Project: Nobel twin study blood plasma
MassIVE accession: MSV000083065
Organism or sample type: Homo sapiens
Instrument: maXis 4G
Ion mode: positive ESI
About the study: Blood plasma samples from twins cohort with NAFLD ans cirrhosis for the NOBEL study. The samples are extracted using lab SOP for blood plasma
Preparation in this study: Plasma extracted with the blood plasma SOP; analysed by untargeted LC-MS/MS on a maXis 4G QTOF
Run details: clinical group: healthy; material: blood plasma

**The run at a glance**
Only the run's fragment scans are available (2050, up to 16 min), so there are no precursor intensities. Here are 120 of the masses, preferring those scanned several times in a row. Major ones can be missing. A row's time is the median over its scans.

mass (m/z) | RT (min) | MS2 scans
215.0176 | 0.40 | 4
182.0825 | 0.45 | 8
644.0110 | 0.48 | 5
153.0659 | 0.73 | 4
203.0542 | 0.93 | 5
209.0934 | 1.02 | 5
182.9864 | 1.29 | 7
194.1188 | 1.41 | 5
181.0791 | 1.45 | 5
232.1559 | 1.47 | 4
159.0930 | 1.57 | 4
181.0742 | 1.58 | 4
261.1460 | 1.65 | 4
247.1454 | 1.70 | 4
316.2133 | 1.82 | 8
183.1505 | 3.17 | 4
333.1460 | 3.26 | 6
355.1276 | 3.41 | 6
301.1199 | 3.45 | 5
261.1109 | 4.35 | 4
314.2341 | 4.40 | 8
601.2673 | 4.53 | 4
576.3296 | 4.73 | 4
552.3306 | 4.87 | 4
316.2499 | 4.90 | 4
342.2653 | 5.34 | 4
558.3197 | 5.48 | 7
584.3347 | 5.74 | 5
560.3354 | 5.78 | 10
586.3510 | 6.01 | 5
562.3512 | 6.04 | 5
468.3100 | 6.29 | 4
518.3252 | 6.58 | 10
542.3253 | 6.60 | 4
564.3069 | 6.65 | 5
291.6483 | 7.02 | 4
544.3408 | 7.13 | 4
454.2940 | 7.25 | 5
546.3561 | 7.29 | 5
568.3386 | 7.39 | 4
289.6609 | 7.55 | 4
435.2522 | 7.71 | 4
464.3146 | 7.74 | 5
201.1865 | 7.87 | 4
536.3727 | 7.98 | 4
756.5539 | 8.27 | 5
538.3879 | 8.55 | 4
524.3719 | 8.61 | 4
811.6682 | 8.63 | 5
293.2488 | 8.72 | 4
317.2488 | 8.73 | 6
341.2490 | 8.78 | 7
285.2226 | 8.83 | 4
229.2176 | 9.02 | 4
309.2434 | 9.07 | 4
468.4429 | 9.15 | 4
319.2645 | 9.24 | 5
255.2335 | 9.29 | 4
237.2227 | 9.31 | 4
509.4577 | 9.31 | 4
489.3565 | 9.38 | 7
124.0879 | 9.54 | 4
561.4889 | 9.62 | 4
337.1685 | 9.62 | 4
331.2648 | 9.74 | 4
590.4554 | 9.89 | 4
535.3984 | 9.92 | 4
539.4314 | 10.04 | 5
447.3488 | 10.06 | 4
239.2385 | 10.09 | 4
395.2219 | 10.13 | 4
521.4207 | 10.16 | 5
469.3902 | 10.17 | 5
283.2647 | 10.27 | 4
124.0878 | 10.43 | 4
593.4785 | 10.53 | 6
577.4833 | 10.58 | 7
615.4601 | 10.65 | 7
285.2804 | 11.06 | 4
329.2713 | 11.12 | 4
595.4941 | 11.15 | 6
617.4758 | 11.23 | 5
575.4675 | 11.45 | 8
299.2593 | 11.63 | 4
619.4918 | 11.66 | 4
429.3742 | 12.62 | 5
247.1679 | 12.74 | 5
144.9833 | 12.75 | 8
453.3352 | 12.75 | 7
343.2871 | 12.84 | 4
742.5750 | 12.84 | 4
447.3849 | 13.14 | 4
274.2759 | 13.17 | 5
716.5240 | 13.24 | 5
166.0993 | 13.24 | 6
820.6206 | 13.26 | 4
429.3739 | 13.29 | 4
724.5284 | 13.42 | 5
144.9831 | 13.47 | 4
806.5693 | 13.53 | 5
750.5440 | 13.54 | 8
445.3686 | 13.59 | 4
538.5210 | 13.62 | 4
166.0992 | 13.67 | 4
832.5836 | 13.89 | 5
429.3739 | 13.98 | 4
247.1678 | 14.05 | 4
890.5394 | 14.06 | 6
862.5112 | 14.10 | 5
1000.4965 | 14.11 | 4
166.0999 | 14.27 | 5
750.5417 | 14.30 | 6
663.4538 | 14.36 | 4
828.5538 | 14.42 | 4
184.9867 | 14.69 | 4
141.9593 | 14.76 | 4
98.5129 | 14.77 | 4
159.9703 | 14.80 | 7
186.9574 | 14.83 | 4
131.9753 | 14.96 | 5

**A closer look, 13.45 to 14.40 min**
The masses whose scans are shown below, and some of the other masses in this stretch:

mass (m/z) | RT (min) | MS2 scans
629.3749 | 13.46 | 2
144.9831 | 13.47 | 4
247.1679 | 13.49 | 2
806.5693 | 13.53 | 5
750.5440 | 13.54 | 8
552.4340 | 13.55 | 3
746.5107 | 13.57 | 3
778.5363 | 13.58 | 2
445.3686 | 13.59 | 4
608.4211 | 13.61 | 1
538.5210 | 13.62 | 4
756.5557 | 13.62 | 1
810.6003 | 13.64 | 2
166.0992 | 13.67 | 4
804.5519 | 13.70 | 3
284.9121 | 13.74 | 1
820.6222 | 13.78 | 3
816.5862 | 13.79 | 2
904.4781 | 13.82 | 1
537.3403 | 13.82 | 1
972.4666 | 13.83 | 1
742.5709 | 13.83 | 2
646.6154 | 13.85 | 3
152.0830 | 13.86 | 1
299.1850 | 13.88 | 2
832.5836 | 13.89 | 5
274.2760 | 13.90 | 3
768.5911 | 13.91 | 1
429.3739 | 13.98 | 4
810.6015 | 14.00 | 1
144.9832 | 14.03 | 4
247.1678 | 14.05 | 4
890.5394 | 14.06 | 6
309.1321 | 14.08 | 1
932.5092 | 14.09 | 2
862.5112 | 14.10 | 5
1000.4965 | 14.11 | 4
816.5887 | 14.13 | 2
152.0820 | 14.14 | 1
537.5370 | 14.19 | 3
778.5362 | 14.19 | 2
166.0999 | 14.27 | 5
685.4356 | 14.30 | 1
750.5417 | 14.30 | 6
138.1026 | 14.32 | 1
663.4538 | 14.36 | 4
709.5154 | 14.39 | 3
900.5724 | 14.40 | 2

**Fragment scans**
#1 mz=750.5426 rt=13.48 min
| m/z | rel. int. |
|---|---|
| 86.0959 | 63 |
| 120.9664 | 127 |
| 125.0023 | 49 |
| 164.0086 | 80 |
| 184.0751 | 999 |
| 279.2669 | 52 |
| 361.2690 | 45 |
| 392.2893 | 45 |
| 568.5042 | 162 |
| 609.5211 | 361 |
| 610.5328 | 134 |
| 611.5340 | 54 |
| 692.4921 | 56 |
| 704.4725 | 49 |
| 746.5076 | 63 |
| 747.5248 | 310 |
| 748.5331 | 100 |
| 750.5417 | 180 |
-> Composition C43H77NO7P+; not identified further. Estimated probability 0.97. Class: Glycerophospholipids.
Assigned peaks:
  750.5417 precursor
  610.5328 C37H73NO3P+
  86.0959 C5H12N+

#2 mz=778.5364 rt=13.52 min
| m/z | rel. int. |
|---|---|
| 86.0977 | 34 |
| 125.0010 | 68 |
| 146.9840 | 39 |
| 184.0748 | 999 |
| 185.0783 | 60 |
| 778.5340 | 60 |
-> Ion C44H77NO8P+, likely [M+H]+ of C44H76NO8P; structure open. Estimated probability 0.97. Class: Glycerophospholipids.
Assigned peaks:
  778.5340 precursor
  184.0748 C5H15NO4P+
  125.0010 C2H6O4P+

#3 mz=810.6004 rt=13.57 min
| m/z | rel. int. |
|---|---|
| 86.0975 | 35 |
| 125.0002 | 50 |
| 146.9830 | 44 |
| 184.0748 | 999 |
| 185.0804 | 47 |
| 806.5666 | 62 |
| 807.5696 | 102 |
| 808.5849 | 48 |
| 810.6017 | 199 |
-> Ion C46H85NO8P+, likely [M+H]+ of C46H84NO8P; structure open. Estimated probability 0.98. Class: Glycerophospholipids.
Assigned peaks:
  810.6017 precursor
  184.0748 C5H15NO4P+
  125.0002 C2H6O4P+

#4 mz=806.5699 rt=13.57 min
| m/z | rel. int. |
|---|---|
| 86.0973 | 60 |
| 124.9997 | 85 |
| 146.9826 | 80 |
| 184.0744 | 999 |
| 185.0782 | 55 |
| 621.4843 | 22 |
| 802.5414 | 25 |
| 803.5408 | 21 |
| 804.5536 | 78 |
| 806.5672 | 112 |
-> Ion C46H81NO8P+, likely [M+H]+ of C46H80NO8P; structure open. Estimated probability 0.93. Class: Glycerophospholipids.
Assigned peaks:
  806.5672 precursor
  184.0744 C5H15NO4P+
  124.9997 C2H6O4P+
  86.0973 C5H12N+

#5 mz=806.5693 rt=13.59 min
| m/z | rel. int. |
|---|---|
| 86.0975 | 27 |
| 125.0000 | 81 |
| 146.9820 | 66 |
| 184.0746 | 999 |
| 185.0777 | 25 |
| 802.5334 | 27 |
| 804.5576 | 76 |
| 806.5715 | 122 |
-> Ion C46H81NO8P+, likely [M+H]+ of C46H80NO8P; structure open. Estimated probability 0.94. Class: Glycerophospholipids.
Assigned peaks:
  806.5715 precursor
  184.0746 C5H15NO4P+
  125.0000 C2H6O4P+

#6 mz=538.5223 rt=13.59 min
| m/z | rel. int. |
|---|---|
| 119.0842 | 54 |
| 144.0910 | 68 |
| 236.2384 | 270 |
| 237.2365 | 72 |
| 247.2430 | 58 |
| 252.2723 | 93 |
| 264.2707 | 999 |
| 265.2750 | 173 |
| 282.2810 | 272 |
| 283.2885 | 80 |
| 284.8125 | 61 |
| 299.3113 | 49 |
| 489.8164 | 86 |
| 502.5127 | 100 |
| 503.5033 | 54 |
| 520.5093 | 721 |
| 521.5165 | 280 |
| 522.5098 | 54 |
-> Fragments are those of a ceramide. Mass fits Cer 18:1;O2/16:0, C34H67NO3, as [M+H]+.
Assigned peaks:
  520.5093 C34H66NO2+
  282.2810 C18H36NO+
  264.2707 C18H34N+
  247.2430 C18H31+
  236.2384 C16H30N+

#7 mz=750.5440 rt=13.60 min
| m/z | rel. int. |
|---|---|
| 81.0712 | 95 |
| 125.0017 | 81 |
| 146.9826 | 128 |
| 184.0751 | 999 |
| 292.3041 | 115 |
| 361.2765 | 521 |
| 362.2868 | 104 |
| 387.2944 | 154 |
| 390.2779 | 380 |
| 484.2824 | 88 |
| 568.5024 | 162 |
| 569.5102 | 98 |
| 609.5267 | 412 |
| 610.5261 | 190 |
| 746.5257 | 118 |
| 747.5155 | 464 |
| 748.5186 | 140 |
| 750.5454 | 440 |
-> Composition C43H77NO7P+; not identified further. Estimated probability 1.00. Class: Glycerophospholipids.
Assigned peaks:
  750.5454 precursor
  609.5267 C41H69O3+
  484.2824 C25H43NO6P+
  390.2779 C20H41NO4P+
  361.2765 C23H37O3+
  125.0017 C2H6O4P+
  81.0712 C6H9+

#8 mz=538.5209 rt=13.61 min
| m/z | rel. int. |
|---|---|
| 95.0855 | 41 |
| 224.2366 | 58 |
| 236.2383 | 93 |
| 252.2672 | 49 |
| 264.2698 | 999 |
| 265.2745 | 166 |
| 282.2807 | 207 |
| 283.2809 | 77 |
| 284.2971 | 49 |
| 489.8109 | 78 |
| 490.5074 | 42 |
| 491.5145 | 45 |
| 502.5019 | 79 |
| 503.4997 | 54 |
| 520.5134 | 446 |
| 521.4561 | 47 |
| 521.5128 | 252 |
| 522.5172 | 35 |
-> The fragments point to ceramide: Cer 18:1;O2/16:0, C34H67NO3, [M+H]+.
Assigned peaks:
  520.5134 C34H66NO2+
  502.5019 C34H64NO+
  284.2971 C18H38NO+
  282.2807 C18H36NO+
  264.2698 C18H34N+
  236.2383 C16H30N+
  224.2366 C15H30N+
  95.0855 C7H11+

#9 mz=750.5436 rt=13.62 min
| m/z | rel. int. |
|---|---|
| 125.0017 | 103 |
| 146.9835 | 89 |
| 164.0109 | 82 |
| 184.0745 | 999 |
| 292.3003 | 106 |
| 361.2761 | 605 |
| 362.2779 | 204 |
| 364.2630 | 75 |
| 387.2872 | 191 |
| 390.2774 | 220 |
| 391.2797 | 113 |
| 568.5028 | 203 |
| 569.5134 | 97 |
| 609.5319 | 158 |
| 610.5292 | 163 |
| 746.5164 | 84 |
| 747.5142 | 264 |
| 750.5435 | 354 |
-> Composition C43H77NO7P+; not identified further. Estimated probability 1.00. Class: Glycerophospholipids.
Assigned peaks:
  750.5435 precursor
  609.5319 C41H69O3+
  390.2774 C20H41NO4P+
  361.2761 C23H37O3+
  292.3003 C20H38N+
  184.0745 C5H15NO4P+
  164.0109 C4H7NO4P+
  125.0017 C2H6O4P+

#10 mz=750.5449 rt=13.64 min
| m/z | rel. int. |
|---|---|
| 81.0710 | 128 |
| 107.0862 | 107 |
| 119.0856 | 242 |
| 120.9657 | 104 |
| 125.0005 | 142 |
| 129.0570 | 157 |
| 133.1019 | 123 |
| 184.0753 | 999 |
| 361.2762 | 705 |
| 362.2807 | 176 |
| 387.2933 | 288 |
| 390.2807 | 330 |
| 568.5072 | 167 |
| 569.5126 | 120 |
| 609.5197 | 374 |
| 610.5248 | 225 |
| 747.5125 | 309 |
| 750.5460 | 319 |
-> Composition C43H77NO7P+; not identified further. Estimated probability 1.00. Class: Glycerophospholipids.
Assigned peaks:
  750.5460 precursor
  387.2933 C25H39O3+
  361.2762 C23H37O3+
  133.1019 C10H13+
  125.0005 C2H6O4P+
  119.0856 C9H11+
  107.0862 C8H11+
  81.0710 C6H9+

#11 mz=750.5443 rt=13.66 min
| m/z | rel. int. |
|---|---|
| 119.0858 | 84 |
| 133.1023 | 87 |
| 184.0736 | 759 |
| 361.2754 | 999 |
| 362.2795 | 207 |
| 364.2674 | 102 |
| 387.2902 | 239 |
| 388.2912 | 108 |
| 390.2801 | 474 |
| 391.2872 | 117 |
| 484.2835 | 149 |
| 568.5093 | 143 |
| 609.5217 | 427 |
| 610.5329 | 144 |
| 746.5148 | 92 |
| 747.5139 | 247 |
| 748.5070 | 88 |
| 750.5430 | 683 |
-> Composition C43H77NO7P+; not identified further. Estimated probability 1.00. Class: Glycerophospholipids.
Assigned peaks:
  750.5430 precursor
  610.5329 C37H73NO3P+
  568.5093 C38H66NO2+
  484.2835 C25H43NO6P+
  391.2872 C24H39O4+
  387.2902 C25H39O3+
  364.2674 C25H34NO+
  361.2754 C23H37O3+
  184.0736 C5H15NO4P+
  133.1023 C10H13+
  119.0858 C9H11+

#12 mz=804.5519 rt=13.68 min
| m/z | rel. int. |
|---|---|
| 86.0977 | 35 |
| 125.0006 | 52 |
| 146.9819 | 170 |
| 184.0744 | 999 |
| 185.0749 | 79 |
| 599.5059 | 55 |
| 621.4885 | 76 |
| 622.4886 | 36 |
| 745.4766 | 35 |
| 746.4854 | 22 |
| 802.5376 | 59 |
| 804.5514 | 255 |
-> [M+H]+ of PC 38:7, C46H78NO8P. Estimated probability 0.94.
Assigned peaks:
  804.5514 precursor
  599.5059 C39H67O4+
  184.0744 C5H15NO4P+
  125.0006 C2H6O4P+

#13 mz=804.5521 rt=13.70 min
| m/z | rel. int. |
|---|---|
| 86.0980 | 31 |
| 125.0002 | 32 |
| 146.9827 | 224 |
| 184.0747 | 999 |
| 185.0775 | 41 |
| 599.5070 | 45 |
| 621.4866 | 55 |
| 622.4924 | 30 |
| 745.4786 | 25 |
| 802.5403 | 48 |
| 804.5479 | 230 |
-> [M+H]+ of PC 38:7, C46H78NO8P. Estimated probability 0.94.
Assigned peaks:
  599.5070 C39H67O4+
  184.0747 C5H15NO4P+

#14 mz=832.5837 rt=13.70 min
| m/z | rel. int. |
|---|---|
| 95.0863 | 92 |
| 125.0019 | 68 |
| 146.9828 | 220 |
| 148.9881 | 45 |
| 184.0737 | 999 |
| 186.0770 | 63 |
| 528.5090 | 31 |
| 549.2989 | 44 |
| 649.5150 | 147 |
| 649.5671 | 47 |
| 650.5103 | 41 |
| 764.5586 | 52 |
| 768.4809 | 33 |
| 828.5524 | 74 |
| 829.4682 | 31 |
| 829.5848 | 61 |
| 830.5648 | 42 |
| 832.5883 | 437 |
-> Composition C46H84NNaO8P+; not identified further. Estimated probability 0.98. Class: Glycerophospholipids. This ion alone may not settle the call.
Assigned peaks:
  832.5883 precursor
  549.2989 C28H47NaO7P+
  146.9828 C2H5NaO4P+
  95.0863 C7H11+

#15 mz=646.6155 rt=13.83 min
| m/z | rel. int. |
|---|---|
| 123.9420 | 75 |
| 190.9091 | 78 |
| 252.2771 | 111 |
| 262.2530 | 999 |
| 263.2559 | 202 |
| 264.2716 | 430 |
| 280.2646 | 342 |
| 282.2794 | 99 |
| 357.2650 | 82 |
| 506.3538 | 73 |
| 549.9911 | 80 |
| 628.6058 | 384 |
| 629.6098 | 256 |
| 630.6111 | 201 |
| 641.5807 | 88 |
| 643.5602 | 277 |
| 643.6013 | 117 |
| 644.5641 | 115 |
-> [M+H]+ of Cer 42:3;O2, C42H79NO3 (rule-based lipid annotation).
Assigned peaks:
  628.6058 C42H78NO2+
  282.2794 C18H36NO+
  280.2646 C18H34NO+
  264.2716 C18H34N+
  262.2530 C18H32N+

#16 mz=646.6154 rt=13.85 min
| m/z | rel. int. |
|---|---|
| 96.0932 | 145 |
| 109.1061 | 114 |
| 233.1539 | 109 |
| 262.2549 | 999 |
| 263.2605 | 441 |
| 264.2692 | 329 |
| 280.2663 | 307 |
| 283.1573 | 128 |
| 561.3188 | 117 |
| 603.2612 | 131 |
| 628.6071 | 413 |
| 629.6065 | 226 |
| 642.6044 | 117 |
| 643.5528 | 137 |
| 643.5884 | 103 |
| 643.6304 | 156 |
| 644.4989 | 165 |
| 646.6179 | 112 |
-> Ion C42H80NO3+, likely [M+H]+ of C42H79NO3; structure open. Estimated probability 0.79.
Assigned peaks:
  646.6179 precursor
  628.6071 C42H78NO2+
  280.2663 C18H34NO+
  264.2692 C18H34N+
  262.2549 C18H32N+
  233.1539 C15H21O2+

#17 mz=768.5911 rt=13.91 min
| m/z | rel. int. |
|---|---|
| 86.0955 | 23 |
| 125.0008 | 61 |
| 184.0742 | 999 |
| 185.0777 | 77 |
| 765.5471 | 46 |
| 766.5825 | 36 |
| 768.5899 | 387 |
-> [M+H]+ of PC O-36:4, C44H82NO7P (rule-based lipid annotation). Only the total of carbons and double bonds is known.
Assigned peaks:
  768.5899 precursor
  184.0742 C5H15NO4P+
  125.0008 C2H6O4P+

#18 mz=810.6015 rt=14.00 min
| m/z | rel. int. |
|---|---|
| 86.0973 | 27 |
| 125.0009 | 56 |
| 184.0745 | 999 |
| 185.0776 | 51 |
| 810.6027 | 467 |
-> PC 38:4, C46H84NO8P, [M+H]+; phosphatidylcholine by its class-specific fragments.
Assigned peaks:
  810.6027 precursor
  184.0745 C5H15NO4P+
  125.0009 C2H6O4P+

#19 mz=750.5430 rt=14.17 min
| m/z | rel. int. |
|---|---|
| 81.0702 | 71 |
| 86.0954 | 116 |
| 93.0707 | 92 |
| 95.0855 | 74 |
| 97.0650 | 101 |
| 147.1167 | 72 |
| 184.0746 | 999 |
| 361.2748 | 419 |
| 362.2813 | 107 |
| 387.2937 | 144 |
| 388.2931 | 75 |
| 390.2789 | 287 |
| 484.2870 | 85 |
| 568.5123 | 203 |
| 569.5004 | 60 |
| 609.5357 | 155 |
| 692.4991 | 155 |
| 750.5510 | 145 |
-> Composition C43H77NO7P+; not identified further. Estimated probability 1.00. Class: Glycerophospholipids.
Assigned peaks:
  750.5510 precursor
  568.5123 C38H66NO2+
  484.2870 C25H43NO6P+
  362.2813 C19H41NO3P+
  361.2748 C23H37O3+
  184.0746 C5H15NO4P+
  147.1167 C11H15+
  97.0650 C6H9O+
  95.0855 C7H11+
  93.0707 C7H9+
  81.0702 C6H9+

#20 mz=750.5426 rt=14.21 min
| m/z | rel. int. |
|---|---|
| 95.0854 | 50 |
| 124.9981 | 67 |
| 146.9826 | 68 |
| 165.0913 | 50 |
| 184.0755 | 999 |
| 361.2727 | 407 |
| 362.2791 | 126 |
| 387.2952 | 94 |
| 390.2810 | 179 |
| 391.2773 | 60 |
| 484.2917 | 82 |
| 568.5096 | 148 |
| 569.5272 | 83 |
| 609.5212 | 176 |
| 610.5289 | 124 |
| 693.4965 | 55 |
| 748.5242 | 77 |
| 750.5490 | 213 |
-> Composition C43H77NO7P+; not identified further. Estimated probability 1.00. Class: Glycerophospholipids.
Assigned peaks:
  750.5490 precursor
  568.5096 C38H66NO2+
  361.2727 C23H37O3+
  165.0913 C10H13O2+
  95.0854 C7H11+

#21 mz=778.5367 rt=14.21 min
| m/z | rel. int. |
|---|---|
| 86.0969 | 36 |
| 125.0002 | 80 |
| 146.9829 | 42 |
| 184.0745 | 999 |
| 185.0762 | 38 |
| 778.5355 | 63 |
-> Ion C44H77NO8P+, likely [M+H]+ of C44H76NO8P; structure open. Estimated probability 0.97. Class: Glycerophospholipids.
Assigned peaks:
  778.5355 precursor
  184.0745 C5H15NO4P+
  125.0002 C2H6O4P+

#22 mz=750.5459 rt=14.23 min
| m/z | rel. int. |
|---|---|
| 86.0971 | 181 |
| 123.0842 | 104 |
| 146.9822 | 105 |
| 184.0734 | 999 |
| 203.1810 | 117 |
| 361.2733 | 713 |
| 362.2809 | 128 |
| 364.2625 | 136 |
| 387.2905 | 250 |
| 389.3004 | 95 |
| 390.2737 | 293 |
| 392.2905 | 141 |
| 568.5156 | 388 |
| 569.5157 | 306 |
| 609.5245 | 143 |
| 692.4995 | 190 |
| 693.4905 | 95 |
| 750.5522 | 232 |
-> Composition C43H77NO7P+; not identified further. Estimated probability 0.95.
Assigned peaks:
  750.5522 precursor
  693.4905 C40H70O7P+
  692.4995 C40H71NO6P+
  387.2905 C25H39O3+
  362.2809 C19H41NO3P+
  361.2733 C23H37O3+
  203.1810 C15H23+
  184.0734 C5H15NO4P+
  86.0971 C5H12N+

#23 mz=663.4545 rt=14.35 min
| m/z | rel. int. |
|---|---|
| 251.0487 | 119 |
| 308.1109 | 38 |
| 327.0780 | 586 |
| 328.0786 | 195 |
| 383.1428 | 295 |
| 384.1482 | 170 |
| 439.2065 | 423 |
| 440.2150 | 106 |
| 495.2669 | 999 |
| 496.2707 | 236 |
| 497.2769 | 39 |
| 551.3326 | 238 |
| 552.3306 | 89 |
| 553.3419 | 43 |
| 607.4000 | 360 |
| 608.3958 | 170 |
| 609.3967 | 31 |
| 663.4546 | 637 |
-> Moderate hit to Tris(2,4-di-tert-butylphenyl)phosphate, CC(C)(C)c1ccc(OP(=O)(Oc2ccc(C(C)(C)C)cc2C(C)(C)C)Oc2ccc(C(C)(C)C)cc2C(C)(C)C)c(C(C)(C)C)c1; C42H63O4P as [M+H]+. The formula is firmer than the structure. (Organic acids and derivatives > Organic phosphoric acids and derivatives).
Assigned peaks:
  663.4546 precursor
  551.3326 C34H48O4P+
  495.2669 C30H40O4P+
  439.2065 C26H32O4P+
  383.1428 C22H24O4P+
  327.0780 C18H16O4P+

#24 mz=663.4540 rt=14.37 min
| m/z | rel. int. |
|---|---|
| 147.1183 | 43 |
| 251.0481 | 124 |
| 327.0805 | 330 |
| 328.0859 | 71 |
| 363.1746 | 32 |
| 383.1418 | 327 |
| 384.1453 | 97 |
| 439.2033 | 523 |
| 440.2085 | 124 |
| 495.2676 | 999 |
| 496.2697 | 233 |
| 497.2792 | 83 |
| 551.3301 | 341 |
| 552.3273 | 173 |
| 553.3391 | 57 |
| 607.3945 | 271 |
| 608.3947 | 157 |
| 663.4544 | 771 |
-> Tris(2,4-di-tert-butylphenyl)phosphate, C42H63O4P, [M+H]+, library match (level 2). SMILES CC(C)(C)c1ccc(OP(=O)(Oc2ccc(C(C)(C)C)cc2C(C)(C)C)Oc2ccc(C(C)(C)C)cc2C(C)(C)C)c(C(C)(C)C)c1. Compound class: Organic phosphoric acids and derivatives.
Assigned peaks:
  663.4544 precursor
  607.3945 C38H56O4P+
  551.3301 C34H48O4P+
  495.2676 C30H40O4P+
  439.2033 C26H32O4P+
  383.1418 C22H24O4P+

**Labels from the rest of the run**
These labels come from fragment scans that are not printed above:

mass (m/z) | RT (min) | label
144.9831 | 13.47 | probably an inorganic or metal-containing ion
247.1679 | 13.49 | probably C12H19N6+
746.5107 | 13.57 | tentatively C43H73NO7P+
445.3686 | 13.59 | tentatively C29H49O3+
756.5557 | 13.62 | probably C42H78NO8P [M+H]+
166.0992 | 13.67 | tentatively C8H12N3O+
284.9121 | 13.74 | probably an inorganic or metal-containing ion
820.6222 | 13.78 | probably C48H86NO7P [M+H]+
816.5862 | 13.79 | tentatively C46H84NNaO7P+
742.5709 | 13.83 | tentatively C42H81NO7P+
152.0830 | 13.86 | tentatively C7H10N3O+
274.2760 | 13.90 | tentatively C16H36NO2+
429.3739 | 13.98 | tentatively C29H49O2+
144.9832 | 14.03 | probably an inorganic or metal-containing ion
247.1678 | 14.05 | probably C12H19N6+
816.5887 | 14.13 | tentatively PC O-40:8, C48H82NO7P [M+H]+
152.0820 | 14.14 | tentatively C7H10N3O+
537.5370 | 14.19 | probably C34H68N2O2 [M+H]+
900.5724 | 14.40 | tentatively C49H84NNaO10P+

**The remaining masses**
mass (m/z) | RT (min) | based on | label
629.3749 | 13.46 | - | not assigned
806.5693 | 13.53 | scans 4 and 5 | probably C46H80NO8P [M+H]+
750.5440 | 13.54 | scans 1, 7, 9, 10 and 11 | C43H77NO7P+
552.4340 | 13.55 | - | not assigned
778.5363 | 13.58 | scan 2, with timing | probably C44H76NO8P [M+H]+, though it may just be [M+Na]+ of the molecule that gives 756.5557 (C42H78NO8P)
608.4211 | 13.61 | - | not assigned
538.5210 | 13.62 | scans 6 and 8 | Cer 18:1;O2/16:0, C34H67NO3 [M+H]+
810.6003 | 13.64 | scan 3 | probably C46H84NO8P [M+H]+
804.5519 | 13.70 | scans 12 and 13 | PC 38:7, C46H78NO8P [M+H]+
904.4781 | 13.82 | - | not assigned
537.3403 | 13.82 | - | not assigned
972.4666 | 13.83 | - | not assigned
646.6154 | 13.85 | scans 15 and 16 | Cer 42:3;O2, C42H79NO3 [M+H]+
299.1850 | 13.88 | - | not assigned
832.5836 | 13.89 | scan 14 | probably C46H84NNaO8P+
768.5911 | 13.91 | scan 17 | PC O-36:4, C44H82NO7P [M+H]+
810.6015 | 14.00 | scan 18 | PC 38:4, C46H84NO8P [M+H]+
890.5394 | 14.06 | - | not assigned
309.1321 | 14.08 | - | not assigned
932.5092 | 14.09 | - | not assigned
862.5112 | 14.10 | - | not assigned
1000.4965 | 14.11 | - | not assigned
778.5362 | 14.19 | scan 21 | probably C44H76NO8P [M+H]+
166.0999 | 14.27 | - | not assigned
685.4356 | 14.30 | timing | probably [M+Na]+ of the molecule that gives 663.4538 (putatively Tris(2,4-di-tert-butylphenyl)phosphate), usually a lab contaminant
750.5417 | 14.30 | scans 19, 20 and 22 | C43H77NO7P+
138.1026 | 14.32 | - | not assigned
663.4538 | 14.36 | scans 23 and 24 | putatively Tris(2,4-di-tert-butylphenyl)phosphate, C42H63O4P [M+H]+, usually a lab contaminant
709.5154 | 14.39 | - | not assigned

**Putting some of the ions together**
- At 14.36 min, 2 masses probably come from one molecule, putatively Tris(2,4-di-tert-butylphenyl)phosphate (C42H63O4P), usually a lab contaminant: 663.4538 [M+H]+ and 685.4356 [M+Na]+.